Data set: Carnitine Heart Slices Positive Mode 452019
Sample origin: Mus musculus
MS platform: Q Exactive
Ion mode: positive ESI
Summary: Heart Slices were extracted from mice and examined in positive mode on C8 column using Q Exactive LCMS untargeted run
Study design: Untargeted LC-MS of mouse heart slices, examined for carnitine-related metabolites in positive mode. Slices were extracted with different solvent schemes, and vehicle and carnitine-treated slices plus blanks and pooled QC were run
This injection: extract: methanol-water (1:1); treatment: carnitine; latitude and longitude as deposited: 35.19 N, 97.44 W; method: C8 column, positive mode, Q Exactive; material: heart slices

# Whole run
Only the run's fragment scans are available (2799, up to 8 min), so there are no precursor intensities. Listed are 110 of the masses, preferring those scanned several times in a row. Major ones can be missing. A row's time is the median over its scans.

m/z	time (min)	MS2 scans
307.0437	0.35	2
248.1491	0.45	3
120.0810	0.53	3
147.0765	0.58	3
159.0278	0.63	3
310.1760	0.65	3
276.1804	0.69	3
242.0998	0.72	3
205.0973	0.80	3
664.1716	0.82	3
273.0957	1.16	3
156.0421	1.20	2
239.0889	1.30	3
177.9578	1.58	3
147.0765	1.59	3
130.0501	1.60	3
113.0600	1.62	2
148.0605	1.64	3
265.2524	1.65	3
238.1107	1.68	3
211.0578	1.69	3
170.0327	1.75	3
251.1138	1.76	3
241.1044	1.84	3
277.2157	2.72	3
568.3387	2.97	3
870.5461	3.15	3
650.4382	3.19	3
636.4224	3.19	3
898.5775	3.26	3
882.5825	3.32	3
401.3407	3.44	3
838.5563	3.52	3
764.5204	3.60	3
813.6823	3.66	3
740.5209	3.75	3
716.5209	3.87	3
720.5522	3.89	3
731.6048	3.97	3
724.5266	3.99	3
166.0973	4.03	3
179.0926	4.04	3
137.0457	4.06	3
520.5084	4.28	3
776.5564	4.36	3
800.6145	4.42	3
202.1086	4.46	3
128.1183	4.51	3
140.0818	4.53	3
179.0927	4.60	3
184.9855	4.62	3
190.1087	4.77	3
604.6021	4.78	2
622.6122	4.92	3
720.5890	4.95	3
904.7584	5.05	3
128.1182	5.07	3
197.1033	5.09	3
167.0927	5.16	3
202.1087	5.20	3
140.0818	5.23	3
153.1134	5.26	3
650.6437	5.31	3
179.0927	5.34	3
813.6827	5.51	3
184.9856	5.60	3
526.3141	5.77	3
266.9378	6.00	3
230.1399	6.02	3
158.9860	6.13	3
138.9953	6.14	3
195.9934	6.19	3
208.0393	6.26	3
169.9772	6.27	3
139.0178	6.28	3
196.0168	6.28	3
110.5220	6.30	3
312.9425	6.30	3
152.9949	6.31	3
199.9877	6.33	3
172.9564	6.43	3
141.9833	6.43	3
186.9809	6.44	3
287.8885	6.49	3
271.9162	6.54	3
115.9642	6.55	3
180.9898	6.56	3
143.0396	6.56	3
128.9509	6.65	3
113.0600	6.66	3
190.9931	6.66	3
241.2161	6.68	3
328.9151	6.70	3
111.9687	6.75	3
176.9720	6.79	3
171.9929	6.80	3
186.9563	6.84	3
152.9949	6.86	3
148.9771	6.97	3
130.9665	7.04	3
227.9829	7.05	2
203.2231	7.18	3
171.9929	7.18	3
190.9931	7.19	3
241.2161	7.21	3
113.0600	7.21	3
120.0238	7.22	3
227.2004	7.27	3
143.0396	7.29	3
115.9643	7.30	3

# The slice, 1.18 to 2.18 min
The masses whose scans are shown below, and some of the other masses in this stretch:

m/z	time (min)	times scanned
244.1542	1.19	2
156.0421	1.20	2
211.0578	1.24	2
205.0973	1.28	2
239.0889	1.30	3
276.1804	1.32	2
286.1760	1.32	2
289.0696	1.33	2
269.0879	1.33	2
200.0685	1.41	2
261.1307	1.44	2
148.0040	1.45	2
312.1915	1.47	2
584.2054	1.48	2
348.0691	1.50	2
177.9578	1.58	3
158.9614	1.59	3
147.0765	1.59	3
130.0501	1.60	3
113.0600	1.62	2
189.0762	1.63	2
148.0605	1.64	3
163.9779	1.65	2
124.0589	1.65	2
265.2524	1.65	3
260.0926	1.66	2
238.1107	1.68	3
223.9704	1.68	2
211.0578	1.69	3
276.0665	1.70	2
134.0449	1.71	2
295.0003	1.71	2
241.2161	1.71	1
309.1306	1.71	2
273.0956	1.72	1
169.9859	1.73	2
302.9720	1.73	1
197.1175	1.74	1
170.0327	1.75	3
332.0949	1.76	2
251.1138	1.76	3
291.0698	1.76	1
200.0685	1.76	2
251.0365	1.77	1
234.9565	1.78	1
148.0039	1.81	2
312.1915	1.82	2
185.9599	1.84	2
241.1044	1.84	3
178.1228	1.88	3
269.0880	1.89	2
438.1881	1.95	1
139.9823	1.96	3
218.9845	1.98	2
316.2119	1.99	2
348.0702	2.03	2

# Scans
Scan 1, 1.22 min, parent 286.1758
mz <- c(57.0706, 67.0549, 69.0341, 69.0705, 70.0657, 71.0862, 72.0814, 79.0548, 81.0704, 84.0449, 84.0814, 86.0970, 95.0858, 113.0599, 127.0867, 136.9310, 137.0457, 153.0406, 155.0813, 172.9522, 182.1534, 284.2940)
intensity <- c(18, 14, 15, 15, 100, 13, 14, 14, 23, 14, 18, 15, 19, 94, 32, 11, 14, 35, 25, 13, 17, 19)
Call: Likely formula C13H23N3O4 ([M+H]+, ion C13H24N3O4+). (p = 0.95).
Peak formulas, by exact mass: 57.0706 C4H9+; 67.0549 C5H7+; 69.0341 C4H5O+; 69.0705 C5H9+; 70.0657 C4H8N+; 71.0862 C5H11+; 72.0814 C4H10N+; 79.0548 C6H7+; 81.0704 C6H9+; 84.0449 C4H6NO+; 84.0814 C5H10N+; 86.0970 C5H12N+; 95.0858 C7H11+; 113.0599 C6H9O2+; 127.0867 C6H11N2O+; 155.0813 C7H11N2O2+

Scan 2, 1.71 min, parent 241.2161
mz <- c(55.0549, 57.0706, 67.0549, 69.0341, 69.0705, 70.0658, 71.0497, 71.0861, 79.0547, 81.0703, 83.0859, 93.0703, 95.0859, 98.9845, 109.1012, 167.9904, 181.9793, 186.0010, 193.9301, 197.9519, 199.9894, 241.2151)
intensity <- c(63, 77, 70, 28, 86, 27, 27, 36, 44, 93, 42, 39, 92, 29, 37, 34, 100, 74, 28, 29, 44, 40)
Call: Fragments with one fitting formula: 109.1012 C8H13+, 95.0859 C7H11+, 83.0859 C6H11+, 81.0703 C6H9+, 71.0861 C5H11+, 71.0497 C4H7O+, 69.0705 C5H9+, 69.0341 C4H5O+, 67.0549 C5H7+, 57.0706 C4H9+, 55.0549 C4H7+.

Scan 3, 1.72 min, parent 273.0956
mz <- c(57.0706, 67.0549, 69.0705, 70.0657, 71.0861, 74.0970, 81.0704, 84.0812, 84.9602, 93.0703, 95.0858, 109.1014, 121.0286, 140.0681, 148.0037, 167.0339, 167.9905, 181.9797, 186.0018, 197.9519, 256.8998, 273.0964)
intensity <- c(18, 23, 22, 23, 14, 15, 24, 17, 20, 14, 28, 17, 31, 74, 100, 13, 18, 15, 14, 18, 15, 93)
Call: Best ion formula, uncertain: C11H14N4NaO3+. Another ion of the same compound would help confirm this. (p = 0.65).
Peak formulas, by exact mass: 57.0706 C4H9+; 67.0549 C5H7+; 69.0705 C5H9+; 70.0657 C4H8N+; 71.0861 C5H11+; 81.0704 C6H9+; 84.0812 C5H10N+; 93.0703 C7H9+; 95.0858 C7H11+; 109.1014 C8H13+; 121.0286 C7H5O2+; 140.0681 C5H11NNaO2+; 167.0339 C7H4N4Na+; 273.0964 C11H14N4NaO3+ (precursor)

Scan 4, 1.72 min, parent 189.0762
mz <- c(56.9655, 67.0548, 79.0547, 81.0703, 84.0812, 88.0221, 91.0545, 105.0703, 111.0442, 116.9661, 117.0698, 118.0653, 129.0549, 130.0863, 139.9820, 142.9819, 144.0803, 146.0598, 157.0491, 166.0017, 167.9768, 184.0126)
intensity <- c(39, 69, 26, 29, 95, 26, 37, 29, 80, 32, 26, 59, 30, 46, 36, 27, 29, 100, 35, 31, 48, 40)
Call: Mass differences fit C2H4O2 to 129.0549. Fragments with one fitting formula: 129.0549 C6H9O3+, 118.0653 C8H8N+, 111.0442 C6H7O2+, 84.0812 C5H10N+, 81.0703 C6H9+, 79.0547 C6H7+, 67.0548 C5H7+. Often a marker: 84.0812 (lysine or pipecolate immonium); isomers are possible.

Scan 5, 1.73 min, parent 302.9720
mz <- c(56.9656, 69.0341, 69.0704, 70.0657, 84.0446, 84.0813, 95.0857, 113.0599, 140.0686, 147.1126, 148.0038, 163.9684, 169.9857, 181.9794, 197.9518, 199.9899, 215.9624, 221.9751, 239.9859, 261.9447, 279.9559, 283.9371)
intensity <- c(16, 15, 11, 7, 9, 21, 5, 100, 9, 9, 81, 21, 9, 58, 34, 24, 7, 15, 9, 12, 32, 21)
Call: Fragments with one fitting formula: 84.0813 C5H10N+, 84.0446 C4H6NO+, 70.0657 C4H8N+, 69.0704 C5H9+, 69.0341 C4H5O+. Often a marker: 84.0813 (lysine or pipecolate immonium); isomers are possible.

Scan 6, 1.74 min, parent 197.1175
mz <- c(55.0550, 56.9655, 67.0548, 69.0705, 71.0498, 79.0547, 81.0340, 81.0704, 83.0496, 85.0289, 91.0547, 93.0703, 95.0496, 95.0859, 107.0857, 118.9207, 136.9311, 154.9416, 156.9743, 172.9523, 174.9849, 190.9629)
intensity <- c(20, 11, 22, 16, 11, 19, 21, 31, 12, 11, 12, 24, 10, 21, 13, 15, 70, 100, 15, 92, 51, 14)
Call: Best ion formula, uncertain: C11H17O3+. Another ion of the same compound would help confirm this. Much of the strong signal is not assigned to this ion.

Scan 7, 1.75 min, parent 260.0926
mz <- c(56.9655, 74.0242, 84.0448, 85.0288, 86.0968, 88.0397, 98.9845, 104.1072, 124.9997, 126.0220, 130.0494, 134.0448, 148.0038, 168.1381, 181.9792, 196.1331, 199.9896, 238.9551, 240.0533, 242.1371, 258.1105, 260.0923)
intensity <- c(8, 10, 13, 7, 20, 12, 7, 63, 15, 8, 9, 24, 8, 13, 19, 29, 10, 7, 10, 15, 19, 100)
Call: Fragments with one fitting formula: 104.1072 C5H14NO+, 88.0397 C3H6NO2+, 85.0288 C4H5O2+, 84.0448 C4H6NO+, 74.0242 C2H4NO2+. Often a marker: 104.1072 (choline), 84.0448 (glutamate or glutamine fragment); isomers are possible.

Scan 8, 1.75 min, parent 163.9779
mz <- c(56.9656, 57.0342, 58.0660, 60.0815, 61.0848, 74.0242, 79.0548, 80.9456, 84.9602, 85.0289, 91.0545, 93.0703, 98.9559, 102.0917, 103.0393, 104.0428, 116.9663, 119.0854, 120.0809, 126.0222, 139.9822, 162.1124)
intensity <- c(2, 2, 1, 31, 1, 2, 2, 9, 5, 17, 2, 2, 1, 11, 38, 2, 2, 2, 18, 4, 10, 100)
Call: Best ion formula, uncertain: C2H7KNO3S+. Another ion of the same compound would help confirm this. Much of the strong signal is not assigned to this ion.

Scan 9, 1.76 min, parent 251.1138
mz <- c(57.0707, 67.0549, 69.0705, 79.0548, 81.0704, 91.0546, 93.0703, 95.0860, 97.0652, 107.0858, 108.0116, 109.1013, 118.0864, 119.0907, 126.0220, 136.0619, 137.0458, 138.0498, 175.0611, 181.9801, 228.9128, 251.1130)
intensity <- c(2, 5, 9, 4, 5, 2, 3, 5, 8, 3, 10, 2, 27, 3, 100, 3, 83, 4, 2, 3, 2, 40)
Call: Best ion formula, uncertain: C11H15N4O3+. A better scan would help confirm this. (p = 0.74).
Peak formulas, by exact mass: 67.0549 C5H7+; 69.0705 C5H9+; 79.0548 C6H7+; 81.0704 C6H9+; 95.0860 C7H11+; 97.0652 C6H9O+; 118.0864 C5H12NO2+; 137.0458 C5H5N4O+; 251.1130 C11H15N4O3+ (precursor)

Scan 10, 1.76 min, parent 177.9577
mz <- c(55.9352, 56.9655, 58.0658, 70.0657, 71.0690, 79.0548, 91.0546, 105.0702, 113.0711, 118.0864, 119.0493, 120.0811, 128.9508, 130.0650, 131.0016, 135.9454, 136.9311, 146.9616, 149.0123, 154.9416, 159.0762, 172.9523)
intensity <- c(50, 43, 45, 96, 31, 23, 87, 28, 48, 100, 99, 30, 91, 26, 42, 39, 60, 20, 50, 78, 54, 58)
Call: No annotation.

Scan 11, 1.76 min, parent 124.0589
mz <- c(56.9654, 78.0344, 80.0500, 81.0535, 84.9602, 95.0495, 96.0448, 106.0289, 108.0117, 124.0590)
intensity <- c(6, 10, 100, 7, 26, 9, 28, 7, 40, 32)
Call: Unassigned.

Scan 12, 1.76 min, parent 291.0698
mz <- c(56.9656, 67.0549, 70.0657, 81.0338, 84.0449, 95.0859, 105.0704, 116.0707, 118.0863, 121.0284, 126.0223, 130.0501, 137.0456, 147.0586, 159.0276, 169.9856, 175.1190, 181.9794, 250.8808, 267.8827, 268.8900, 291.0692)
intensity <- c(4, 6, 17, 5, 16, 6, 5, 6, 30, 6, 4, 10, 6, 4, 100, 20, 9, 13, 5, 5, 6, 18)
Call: Tentatively Inosine, O=c1nc[nH]c2c1ncn2C1OC(CO)C(O)C1O or a related isomer (C10H12N4O5, [M+Na]+). (p = 0.64). Class: Purine nucleosides.
Peak formulas, by exact mass: 67.0549 C5H7+; 70.0657 C4H8N+; 81.0338 C5H5O+; 84.0449 C4H6NO+; 95.0859 C7H11+; 105.0704 C8H9+; 116.0707 C5H10NO2+; 121.0284 C7H5O2+; 130.0501 C5H8NO3+; 159.0276 C5H4N4NaO+; 291.0692 C10H12N4NaO5+ (precursor)
Possible structures for C10H12N4O5 [M+Na]+ (probability): Inosine, O=c1nc[nH]c2c1ncn2C1OC(CO)C(O)C1O: 15%; O=C1N=CN=C2C1C=NN2C1OC(CO)C(O)C1O: 5%; something else: 80%

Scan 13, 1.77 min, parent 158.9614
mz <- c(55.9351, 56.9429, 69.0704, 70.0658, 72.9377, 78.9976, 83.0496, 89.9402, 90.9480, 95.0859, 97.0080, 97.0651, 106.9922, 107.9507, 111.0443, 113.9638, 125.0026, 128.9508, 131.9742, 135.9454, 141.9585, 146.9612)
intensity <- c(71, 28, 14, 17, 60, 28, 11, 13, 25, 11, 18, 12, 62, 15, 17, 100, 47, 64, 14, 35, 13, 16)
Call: Reads as salt cluster ion. (p = 0.80)

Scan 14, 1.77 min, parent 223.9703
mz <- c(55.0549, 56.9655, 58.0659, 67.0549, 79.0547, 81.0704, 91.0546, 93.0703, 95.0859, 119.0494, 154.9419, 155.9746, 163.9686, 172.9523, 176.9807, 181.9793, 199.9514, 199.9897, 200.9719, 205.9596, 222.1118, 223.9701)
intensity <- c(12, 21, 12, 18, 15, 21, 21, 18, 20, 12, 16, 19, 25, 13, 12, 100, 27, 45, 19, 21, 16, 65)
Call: Mass differences fit H2O to 205.9596.

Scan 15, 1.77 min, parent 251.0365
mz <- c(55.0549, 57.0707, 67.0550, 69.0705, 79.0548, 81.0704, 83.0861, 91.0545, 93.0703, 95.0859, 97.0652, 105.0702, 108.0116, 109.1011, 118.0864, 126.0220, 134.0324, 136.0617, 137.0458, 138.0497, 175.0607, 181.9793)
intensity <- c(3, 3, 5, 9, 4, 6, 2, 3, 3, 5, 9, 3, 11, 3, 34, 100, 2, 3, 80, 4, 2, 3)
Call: [2M+H]+ of C2H7NO3S; best candidate, uncertain: Taurine, NCCS(=O)(=O)O. Another ion of the same compound would help confirm this. (p = 0.68).
Peak formulas, by exact mass: 108.0116 C2H6NO2S+; 126.0220 C2H8NO3S+; 137.0458 C4H9O5+

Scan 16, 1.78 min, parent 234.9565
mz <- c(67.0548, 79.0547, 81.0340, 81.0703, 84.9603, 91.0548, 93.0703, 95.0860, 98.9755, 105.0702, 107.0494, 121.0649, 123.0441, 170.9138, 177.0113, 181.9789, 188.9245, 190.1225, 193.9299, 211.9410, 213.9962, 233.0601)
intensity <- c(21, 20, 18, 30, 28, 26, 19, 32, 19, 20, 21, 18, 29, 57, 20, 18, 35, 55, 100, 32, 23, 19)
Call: Probably not a sample metabolite as such: iron adduct ion, FeC5H8N2O3Cl+. A better scan would help confirm this. (p = 0.72)

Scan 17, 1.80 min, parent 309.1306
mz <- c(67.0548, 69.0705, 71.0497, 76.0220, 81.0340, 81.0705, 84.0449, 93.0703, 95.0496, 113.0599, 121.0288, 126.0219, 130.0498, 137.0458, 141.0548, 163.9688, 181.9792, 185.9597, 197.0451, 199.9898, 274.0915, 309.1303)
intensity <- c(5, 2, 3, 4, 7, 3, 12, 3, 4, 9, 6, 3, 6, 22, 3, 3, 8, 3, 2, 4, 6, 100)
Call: Composition C14H22NaO6+; not identified further. Another ion of the same compound would help confirm this. (p = 0.93).
Peak formulas, by exact mass: 67.0548 C5H7+; 69.0705 C5H9+; 71.0497 C4H7O+; 81.0340 C5H5O+; 81.0705 C6H9+; 93.0703 C7H9+; 95.0496 C6H7O+; 113.0599 C6H9O2+; 121.0288 C7H5O2+; 137.0458 C4H9O5+; 141.0548 C7H9O3+; 197.0451 C9H9O5+; 309.1303 C14H22NaO6+ (precursor)

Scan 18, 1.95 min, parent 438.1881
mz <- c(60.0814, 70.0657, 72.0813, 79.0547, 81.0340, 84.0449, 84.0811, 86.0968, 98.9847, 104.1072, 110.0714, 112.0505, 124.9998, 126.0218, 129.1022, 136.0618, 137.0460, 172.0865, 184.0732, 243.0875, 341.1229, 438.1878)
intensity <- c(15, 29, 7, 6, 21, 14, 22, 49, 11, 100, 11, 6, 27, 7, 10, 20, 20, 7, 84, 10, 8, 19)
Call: Fragments with one fitting formula: 137.0460 C5H5N4O+, 112.0505 C4H6N3O+, 110.0714 C5H8N3+, 104.1072 C5H14NO+, 86.0968 C5H12N+, 84.0811 C5H10N+, 84.0449 C4H6NO+, 81.0340 C5H5O+, 79.0547 C6H7+, 72.0813 C4H10N+, 70.0657 C4H8N+, 60.0814 C3H10N+. Often a marker: 104.1072 (choline), 84.0811 (lysine or pipecolate immonium), 70.0657 (proline immonium); isomers are possible.

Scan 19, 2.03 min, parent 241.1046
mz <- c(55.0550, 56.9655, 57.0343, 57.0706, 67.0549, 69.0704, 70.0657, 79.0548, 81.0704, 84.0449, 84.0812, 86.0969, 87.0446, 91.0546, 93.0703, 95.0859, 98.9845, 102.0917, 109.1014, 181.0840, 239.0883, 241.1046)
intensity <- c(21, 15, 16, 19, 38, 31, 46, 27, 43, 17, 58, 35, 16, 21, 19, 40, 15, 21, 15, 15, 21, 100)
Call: Mass differences fit C2H4O2 to 181.0840. Fragments with one fitting formula: 109.1014 C8H13+, 102.0917 C5H12NO+, 95.0859 C7H11+, 91.0546 C7H7+, 87.0446 C4H7O2+, 86.0969 C5H12N+, 84.0812 C5H10N+, 84.0449 C4H6NO+, 81.0704 C6H9+, 79.0548 C6H7+, 70.0657 C4H8N+, 69.0704 C5H9+, 67.0549 C5H7+, 57.0706 C4H9+, 57.0343 C3H5O+, 55.0550 C4H7+. Often a marker: 91.0546 (benzyl or tropylium), 86.0969 (leucine or isoleucine immonium), 84.0812 (lysine or pipecolate immonium); isomers are possible.

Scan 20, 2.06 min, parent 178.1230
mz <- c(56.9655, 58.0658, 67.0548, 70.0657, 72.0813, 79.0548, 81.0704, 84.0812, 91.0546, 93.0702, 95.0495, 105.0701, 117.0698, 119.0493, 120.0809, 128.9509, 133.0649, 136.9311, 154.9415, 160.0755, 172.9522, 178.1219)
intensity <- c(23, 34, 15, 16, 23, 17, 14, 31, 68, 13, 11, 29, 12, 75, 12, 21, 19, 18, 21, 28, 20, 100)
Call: Best ion formula, uncertain: C11H16NO+. A better scan would help confirm this. (p = 0.61).
Peak formulas, by exact mass: 58.0658 C3H8N+; 67.0548 C5H7+; 70.0657 C4H8N+; 72.0813 C4H10N+; 79.0548 C6H7+ loss of C5H9NO; 81.0704 C6H9+ loss of C5H7NO; 84.0812 C5H10N+ loss of C6H6O; 91.0546 C7H7+ loss of C4H9NO; 93.0702 C7H9+ loss of C4H7NO; 95.0495 C6H7O+ loss of C5H9N; 105.0701 C8H9+ loss of C3H7NO; 117.0698 C9H9+ loss of C2H7NO; 119.0493 C8H7O+ loss of C3H9N; 120.0809 C8H10N+ loss of C3H6O; 133.0649 C9H9O+ loss of C2H7N; 178.1219 C11H16NO+ (precursor)

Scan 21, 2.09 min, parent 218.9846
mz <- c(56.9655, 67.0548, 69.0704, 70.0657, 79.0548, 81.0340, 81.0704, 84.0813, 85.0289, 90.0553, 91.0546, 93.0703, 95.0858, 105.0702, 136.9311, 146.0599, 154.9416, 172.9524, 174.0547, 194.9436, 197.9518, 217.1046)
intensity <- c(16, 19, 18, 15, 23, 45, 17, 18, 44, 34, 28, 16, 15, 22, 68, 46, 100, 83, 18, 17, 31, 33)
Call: Reads as inorganic or metal-containing ion. (p = 0.80)

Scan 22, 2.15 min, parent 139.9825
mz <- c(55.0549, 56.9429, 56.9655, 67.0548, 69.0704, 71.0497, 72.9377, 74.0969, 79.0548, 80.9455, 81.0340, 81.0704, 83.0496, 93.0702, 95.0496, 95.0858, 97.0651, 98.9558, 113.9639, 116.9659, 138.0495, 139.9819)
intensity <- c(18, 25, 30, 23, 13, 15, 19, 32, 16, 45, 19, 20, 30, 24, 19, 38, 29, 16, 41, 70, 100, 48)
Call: No annotation.

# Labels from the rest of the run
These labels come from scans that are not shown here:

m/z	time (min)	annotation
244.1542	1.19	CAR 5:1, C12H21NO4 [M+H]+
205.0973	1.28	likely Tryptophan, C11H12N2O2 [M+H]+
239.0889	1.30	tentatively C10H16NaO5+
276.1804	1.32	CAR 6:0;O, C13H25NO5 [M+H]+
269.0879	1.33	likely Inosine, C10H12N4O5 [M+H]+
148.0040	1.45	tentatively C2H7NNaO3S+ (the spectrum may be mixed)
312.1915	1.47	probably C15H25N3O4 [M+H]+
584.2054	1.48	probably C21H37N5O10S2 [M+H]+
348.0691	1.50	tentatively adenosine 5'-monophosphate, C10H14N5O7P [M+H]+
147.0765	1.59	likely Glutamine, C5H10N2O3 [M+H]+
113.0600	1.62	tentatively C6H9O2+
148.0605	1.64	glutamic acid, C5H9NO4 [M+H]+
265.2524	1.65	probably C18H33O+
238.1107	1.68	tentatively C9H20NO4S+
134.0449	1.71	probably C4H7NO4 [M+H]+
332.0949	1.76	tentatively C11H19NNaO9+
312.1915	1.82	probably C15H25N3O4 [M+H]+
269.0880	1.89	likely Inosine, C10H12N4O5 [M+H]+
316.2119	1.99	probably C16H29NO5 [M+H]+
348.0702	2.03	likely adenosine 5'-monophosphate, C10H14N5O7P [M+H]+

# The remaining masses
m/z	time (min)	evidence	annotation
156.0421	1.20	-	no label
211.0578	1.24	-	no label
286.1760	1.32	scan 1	probably C13H23N3O4 [M+H]+
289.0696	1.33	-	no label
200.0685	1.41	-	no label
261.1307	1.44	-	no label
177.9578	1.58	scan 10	no label
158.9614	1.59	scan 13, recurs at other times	probably a salt cluster ion (perhaps background, or a peak's tail)
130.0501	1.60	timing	probably [M+H-NH3]+ of the molecule that gives 147.0765 (likely Glutamine)
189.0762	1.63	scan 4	no label
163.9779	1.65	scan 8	tentatively C2H7KNO3S+ (the spectrum may be mixed)
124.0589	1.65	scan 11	no label
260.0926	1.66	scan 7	no label
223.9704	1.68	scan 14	no label
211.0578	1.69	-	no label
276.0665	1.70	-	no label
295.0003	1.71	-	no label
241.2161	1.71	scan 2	no label
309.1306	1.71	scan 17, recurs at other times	probably C14H22NaO6+ (perhaps background, or a peak's tail)
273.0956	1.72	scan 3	tentatively C11H14N4NaO3+
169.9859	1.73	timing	probably [M+2Na-H]+ of the molecule that gives 251.0365 (tentatively Taurine)
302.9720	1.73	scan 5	no label
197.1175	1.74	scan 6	tentatively C11H17O3+ (the spectrum may be mixed)
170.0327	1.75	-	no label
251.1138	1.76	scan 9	tentatively C11H15N4O3+
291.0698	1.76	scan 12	tentatively Inosine or an isomer, C10H12N4O5 [M+Na]+
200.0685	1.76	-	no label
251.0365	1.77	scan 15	tentatively Taurine, C2H7NO3S [2M+H]+
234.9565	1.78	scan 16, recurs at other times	probably an iron adduct ion (perhaps background, or a peak's tail)
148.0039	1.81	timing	probably [M+Na]+ of the molecule that gives 251.0365 (tentatively Taurine)
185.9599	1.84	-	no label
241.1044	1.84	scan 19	no label
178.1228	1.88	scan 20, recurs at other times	tentatively C11H16NO+ (perhaps background, or a peak's tail)
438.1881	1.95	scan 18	no label
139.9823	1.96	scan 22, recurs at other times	no label (perhaps background, or a peak's tail)
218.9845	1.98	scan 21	probably an inorganic or metal-containing ion

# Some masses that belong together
- At 1.59 min, 2 masses probably come from one molecule, likely Glutamine (C5H10N2O3): 147.0765 [M+H]+ and 130.0501 [M+H-NH3]+.
- At 1.77 min, 3 masses probably come from one molecule, tentatively Taurine (C2H7NO3S): 251.0365 [2M+H]+, 148.0039 [M+Na]+ and 169.9859 [M+2Na-H]+.